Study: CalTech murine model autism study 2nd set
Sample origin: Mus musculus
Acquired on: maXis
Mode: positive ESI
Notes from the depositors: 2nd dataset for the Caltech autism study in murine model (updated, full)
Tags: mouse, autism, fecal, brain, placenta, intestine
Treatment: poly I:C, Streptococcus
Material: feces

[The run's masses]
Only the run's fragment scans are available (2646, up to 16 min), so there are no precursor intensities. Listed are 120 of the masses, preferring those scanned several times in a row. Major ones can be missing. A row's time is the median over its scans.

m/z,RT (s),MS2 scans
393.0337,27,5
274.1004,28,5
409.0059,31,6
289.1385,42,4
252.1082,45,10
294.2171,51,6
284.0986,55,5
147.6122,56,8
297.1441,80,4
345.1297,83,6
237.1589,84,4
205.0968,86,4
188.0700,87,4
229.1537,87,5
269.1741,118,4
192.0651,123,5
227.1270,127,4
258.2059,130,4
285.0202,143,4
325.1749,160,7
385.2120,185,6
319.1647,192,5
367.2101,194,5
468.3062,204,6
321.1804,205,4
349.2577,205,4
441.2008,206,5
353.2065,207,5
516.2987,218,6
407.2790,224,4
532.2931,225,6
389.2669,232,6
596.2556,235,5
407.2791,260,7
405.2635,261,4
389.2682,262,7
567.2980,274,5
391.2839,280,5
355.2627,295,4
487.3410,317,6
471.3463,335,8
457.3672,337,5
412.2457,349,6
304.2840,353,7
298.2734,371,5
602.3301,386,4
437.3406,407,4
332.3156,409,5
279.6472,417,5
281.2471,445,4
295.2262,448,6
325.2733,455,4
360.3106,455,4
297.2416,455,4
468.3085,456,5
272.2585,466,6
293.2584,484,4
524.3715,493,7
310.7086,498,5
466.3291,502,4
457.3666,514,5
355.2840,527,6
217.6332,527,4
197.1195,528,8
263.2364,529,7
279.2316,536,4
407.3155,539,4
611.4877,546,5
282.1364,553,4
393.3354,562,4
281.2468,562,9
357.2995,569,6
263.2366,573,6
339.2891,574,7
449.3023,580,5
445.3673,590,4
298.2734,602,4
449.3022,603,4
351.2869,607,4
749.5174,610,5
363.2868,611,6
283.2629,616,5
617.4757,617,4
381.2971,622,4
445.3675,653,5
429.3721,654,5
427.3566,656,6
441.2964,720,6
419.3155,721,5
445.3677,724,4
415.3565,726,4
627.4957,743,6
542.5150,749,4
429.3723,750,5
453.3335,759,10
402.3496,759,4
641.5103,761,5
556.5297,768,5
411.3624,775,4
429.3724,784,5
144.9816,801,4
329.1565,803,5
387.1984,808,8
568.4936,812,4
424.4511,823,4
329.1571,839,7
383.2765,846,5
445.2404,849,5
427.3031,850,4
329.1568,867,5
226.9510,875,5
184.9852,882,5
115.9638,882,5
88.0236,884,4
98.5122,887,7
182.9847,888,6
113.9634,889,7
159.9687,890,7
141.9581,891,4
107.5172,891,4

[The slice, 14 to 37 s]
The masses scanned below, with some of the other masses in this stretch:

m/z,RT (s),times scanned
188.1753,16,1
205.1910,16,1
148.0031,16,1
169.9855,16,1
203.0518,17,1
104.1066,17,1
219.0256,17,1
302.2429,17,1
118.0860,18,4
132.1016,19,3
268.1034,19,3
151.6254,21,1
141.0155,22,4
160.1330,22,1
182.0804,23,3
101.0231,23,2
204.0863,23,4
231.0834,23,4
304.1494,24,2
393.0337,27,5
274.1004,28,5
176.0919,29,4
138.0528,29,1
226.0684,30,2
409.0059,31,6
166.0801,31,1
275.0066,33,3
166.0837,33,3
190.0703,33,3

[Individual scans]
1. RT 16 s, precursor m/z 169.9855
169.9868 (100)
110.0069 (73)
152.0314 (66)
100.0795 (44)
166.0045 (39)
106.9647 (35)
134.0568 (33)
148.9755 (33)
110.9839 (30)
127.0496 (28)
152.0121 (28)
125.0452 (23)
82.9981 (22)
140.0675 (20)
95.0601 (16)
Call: Unknown.

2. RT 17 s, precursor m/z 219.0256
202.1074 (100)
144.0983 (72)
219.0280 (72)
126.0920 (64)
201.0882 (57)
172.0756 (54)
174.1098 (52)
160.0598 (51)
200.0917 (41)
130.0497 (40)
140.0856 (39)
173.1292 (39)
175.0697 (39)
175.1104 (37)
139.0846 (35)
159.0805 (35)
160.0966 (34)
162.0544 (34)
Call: No annotation.

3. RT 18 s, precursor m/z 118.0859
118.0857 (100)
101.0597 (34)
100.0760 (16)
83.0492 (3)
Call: Composition C5H12NO2+; not identified further. Confidence 1.00.
Assigned peaks: m/z 83.0492 C5H7O+ | m/z 100.0760 C5H10NO+ | m/z 101.0597 C5H9O2+ | m/z 118.0857 C5H12NO2+ (precursor)

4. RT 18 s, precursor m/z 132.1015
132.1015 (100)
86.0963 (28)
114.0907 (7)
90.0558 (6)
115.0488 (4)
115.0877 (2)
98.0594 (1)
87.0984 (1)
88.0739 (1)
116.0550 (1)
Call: Tentatively Leucine, CC(C)CC(N)C(=O)O or a related isomer (C6H13NO2, [M+H]+). Confidence 0.53. Class: Carboxylic acids and derivatives.
Assigned peaks: m/z 86.0963 C5H12N+ | m/z 90.0558 C3H8NO2+ | m/z 114.0907 C6H12NO+ | m/z 132.1015 C6H14NO2+ (precursor)

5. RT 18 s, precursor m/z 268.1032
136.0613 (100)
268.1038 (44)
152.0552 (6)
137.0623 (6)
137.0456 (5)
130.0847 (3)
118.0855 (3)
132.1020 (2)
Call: Best structure, with high confidence: Adenosine, Nc1ncnc2c1ncn2C1OC(CO)C(O)C1O (C10H13N5O4, [M+H]+). Confidence 0.91. Class: Purine nucleosides.
Chance of each structure for C10H13N5O4 [M+H]+: Adenosine, Nc1ncnc2c1ncn2C1OC(CO)C(O)C1O (0.91) | not listed (0.09)
Assigned peaks: m/z 136.0613 C5H6N5+ protonated adenine | m/z 137.0456 C5H5N4O+ | m/z 268.1038 C10H14N5O4+ (precursor)

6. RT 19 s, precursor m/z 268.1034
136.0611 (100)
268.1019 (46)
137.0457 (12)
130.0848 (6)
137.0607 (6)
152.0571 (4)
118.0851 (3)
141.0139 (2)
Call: Tentatively Adenosine, Nc1ncnc2c1ncn2C1OC(CO)C(O)C1O (C10H13N5O4, [M+H]+). Confidence 0.70. Class: Purine nucleosides.
Chance of each structure for C10H13N5O4 [M+H]+: Adenosine, Nc1ncnc2c1ncn2C1OC(CO)C(O)C1O (0.70) | not listed (0.30)
Assigned peaks: m/z 136.0611 C5H6N5+ | m/z 137.0457 C5H5N4O+ | m/z 152.0571 C5H6N5O+ | m/z 268.1019 C10H14N5O4+ (precursor)

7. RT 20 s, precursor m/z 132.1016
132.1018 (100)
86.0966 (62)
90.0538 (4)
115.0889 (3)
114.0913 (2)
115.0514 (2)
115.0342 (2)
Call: Likely formula C6H13NO2 ([M+H]+, ion C6H14NO2+). Confidence 0.98. Class: Carboxylic acids and derivatives.
Chance of each structure for C6H13NO2 [M+H]+: 2-(propylamino)propanoic acid, CCCNC(C)C(=O)O (0.10) | Leucine, CC(C)CC(N)C(=O)O (0.09) | not listed (0.81)
Assigned peaks: m/z 86.0966 C5H12N+ | m/z 90.0538 C3H8NO2+ | m/z 132.1018 C6H14NO2+ (precursor)

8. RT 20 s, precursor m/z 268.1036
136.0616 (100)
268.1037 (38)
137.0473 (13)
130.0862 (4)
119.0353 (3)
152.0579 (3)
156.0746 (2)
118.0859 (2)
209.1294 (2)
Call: [M+H]+ of C10H13N5O4, probably Adenosine, Nc1ncnc2c1ncn2C1OC(CO)C(O)C1O. Confidence 0.81. Class: Purine nucleosides.
Chance of each structure for C10H13N5O4 [M+H]+: Adenosine, Nc1ncnc2c1ncn2C1OC(CO)C(O)C1O (0.81) | not listed (0.19)
Assigned peaks: m/z 130.0862 C6H12NO2+ | m/z 136.0616 C5H6N5+ protonated adenine | m/z 137.0473 C7H7NO2+• | m/z 268.1037 C10H14N5O4+ (precursor)

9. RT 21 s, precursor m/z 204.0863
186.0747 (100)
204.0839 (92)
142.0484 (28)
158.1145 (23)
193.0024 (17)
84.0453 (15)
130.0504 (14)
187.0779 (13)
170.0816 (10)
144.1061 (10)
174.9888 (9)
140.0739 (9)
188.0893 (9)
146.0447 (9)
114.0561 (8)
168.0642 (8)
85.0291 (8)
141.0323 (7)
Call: Mass differences fit H2O to 186.0747. Low-mass fragments fit 170.0816 C8H12NO3+, 146.0447 C5H8NO4+.

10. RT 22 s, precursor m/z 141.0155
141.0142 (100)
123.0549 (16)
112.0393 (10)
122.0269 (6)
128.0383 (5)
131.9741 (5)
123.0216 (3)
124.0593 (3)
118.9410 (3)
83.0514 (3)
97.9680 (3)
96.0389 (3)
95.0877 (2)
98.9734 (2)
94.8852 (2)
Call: No confident match or formula.

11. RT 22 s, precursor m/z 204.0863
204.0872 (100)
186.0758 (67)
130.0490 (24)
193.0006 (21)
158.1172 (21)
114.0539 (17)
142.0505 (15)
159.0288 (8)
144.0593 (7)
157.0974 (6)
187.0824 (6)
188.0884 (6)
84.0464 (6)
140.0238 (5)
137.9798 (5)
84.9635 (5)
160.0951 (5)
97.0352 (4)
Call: Composition C8H14NO5+; not identified further. Confidence 0.99.
Assigned peaks: m/z 114.0539 C5H8NO2+ | m/z 130.0490 C5H8NO3+ | m/z 142.0505 C6H8NO3+ | m/z 159.0288 C6H7O5+ | m/z 186.0758 C8H12NO4+ | m/z 204.0872 C8H14NO5+ (precursor)

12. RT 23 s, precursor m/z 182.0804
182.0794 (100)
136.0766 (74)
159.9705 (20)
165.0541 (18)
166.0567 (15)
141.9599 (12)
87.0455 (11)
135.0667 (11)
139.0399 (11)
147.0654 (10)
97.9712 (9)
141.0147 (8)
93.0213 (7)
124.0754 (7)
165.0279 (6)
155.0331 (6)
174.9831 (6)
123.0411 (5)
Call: Mass differences fit NH3 to 165.0541. Low-mass fragments fit 124.0754 C7H10NO+.

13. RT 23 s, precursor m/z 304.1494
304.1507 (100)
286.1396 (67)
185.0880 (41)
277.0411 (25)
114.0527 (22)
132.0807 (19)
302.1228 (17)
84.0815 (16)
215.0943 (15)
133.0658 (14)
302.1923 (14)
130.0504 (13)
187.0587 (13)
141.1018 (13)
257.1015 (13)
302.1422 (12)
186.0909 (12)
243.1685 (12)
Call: Mass differences fit H2O to 286.1396. Low-mass fragments fit 141.1018 C7H13N2O+, 132.0807 C9H10N+, 130.0504 C5H8NO3+.

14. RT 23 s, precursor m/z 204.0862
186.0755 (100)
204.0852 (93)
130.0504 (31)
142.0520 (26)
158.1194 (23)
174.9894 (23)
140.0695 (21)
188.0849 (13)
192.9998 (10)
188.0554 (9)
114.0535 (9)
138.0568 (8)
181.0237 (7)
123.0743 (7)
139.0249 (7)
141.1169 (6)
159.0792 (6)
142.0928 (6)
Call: Composition C8H14NO5+; not identified further. Confidence 0.96.
Assigned peaks: m/z 130.0504 C5H8NO3+ | m/z 140.0695 C7H10NO2+ | m/z 186.0755 C8H12NO4+ | m/z 188.0554 C7H10NO5+ | m/z 204.0852 C8H14NO5+ (precursor)

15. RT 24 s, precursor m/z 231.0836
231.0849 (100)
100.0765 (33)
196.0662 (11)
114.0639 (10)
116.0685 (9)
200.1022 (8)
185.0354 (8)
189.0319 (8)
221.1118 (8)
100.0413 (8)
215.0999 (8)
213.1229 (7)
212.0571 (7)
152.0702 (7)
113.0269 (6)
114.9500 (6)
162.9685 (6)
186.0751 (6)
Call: Tentative composition C8H16NaO6+. Another ion of the same compound would help confirm this.

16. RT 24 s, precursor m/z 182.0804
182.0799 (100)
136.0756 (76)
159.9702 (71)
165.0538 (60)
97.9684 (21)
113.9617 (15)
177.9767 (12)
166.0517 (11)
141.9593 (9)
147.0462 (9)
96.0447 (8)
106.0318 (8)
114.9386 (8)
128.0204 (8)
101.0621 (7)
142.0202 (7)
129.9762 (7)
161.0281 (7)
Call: [M+H]+ of C9H11NO3, probably Tyrosine, NC(Cc1ccc(O)cc1)C(=O)O.

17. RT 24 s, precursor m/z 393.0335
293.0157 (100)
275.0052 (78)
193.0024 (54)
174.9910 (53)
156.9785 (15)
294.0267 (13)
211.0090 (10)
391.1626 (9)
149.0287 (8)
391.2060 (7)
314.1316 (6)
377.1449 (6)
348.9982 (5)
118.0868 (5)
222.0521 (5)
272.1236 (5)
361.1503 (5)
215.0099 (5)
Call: Reads as metal adduct ion. Confidence 0.52.

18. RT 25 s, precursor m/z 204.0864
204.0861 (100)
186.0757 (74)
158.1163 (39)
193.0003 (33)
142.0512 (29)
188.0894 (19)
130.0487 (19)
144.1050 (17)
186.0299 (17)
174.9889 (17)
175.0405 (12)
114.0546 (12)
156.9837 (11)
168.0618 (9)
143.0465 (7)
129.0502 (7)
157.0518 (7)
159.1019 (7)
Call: Composition C8H14NO5+; not identified further.

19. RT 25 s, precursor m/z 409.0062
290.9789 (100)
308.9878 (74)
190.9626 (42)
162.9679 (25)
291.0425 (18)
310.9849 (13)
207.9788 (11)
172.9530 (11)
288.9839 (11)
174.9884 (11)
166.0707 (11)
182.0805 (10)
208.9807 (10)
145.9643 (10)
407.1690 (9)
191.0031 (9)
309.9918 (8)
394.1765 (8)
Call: Reads as inorganic or metal-containing ion. A better scan would help confirm this. Confidence 0.78.

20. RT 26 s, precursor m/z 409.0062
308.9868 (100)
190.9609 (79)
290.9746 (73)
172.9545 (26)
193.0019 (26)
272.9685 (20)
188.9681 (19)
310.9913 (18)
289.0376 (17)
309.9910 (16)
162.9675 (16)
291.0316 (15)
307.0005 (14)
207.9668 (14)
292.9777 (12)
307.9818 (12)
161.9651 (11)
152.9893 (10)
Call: Reads as inorganic or metal-containing ion. A better scan would help confirm this. Confidence 0.78.

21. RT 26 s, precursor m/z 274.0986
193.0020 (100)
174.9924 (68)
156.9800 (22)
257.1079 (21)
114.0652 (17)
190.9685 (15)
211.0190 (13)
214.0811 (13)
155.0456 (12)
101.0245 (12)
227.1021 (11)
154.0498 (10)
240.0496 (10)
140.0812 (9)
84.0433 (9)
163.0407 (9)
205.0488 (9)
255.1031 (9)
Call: No confident match or formula.

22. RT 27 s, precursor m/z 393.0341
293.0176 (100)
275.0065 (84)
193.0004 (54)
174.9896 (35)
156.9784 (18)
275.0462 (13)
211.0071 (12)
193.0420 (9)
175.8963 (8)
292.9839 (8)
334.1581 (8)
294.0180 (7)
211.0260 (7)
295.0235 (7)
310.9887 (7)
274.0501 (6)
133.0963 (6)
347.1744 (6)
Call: Reads as metal adduct ion. Confidence 0.52.

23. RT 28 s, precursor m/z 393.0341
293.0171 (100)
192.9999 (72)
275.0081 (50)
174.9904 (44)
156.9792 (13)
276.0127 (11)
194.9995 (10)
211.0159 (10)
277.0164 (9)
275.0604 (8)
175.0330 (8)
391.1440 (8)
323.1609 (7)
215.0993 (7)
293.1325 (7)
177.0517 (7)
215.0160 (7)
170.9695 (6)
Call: Reads as metal adduct ion. Confidence 0.52.

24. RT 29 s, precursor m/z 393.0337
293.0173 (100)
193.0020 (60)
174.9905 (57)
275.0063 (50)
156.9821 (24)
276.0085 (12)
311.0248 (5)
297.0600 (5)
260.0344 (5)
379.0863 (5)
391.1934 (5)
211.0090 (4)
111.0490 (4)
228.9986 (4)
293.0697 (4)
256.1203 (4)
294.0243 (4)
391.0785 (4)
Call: Reads as metal adduct ion. Confidence 0.52.

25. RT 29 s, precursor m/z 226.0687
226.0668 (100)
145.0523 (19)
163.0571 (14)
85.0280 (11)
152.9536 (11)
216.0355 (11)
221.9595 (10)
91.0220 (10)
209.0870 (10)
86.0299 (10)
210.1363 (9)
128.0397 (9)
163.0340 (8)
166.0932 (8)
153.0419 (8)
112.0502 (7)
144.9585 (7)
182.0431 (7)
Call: Composition C8H13NNaO5+; not identified further. Another ion of the same compound would help confirm this.

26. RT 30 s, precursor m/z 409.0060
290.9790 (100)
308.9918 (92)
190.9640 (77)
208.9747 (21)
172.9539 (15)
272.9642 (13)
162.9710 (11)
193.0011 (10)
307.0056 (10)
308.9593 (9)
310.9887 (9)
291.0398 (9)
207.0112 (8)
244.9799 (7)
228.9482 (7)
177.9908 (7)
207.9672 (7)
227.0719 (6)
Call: Reads as inorganic or metal-containing ion. Confidence 0.80.

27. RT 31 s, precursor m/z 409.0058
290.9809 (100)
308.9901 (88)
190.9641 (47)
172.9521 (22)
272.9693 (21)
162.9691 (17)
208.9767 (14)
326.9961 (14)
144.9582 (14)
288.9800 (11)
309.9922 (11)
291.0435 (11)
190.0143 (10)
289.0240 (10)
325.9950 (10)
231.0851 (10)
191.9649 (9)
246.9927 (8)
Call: Reads as inorganic or metal-containing ion. Confidence 0.80.

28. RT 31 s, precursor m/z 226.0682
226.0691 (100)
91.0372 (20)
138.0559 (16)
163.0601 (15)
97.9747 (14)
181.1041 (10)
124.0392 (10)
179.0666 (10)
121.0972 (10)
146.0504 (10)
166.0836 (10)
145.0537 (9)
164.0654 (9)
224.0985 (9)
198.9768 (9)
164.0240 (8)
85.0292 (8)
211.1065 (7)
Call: Composition C8H13NNaO5+; not identified further. Another ion of the same compound would help confirm this.

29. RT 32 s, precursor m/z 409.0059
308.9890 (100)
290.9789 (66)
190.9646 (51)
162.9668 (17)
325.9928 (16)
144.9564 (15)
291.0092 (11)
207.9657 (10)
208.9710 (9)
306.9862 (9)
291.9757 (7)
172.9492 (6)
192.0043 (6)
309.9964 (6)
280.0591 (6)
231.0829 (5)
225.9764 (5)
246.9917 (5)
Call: Reads as inorganic or metal-containing ion. Confidence 0.80.

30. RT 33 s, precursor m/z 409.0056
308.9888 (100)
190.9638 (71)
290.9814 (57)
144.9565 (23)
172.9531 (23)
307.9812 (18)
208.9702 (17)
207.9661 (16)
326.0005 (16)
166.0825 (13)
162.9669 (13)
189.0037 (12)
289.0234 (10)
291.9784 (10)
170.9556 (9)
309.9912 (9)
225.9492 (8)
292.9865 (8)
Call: Reads as inorganic or metal-containing ion. A better scan would help confirm this. Confidence 0.78.

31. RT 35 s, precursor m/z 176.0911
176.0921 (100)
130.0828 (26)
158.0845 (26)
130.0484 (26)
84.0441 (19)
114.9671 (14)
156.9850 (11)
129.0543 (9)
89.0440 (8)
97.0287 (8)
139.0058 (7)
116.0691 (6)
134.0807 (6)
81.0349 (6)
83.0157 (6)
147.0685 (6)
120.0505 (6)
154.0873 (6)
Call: Likely formula C7H13NO4 ([M+H]+, ion C7H14NO4+).

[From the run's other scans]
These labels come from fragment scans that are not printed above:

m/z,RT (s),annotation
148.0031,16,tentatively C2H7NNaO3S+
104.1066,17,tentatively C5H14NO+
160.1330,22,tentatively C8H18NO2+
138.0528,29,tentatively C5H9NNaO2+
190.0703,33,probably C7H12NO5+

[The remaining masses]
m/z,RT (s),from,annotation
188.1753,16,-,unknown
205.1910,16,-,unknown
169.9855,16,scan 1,unknown
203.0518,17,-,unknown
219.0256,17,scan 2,unknown
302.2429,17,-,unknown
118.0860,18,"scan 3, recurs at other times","C5H12NO2+ (perhaps background, or a peak's tail)"
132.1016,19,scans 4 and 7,"tentatively Leucine or an isomer, C6H13NO2 [M+H]+"
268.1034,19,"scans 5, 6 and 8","Adenosine, C10H13N5O4 [M+H]+"
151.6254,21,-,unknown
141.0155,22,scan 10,unknown
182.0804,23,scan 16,"likely Tyrosine, C9H11NO3 [M+H]+"
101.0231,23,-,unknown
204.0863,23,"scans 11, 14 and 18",C8H14NO5+
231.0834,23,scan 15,tentatively C8H16NaO6+
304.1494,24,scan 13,unknown
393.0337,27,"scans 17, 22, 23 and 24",probably a metal adduct ion
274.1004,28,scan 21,unknown
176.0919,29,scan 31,probably C7H13NO4 [M+H]+
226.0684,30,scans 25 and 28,probably C8H13NNaO5+
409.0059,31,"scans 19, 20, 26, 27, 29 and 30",probably an inorganic or metal-containing ion
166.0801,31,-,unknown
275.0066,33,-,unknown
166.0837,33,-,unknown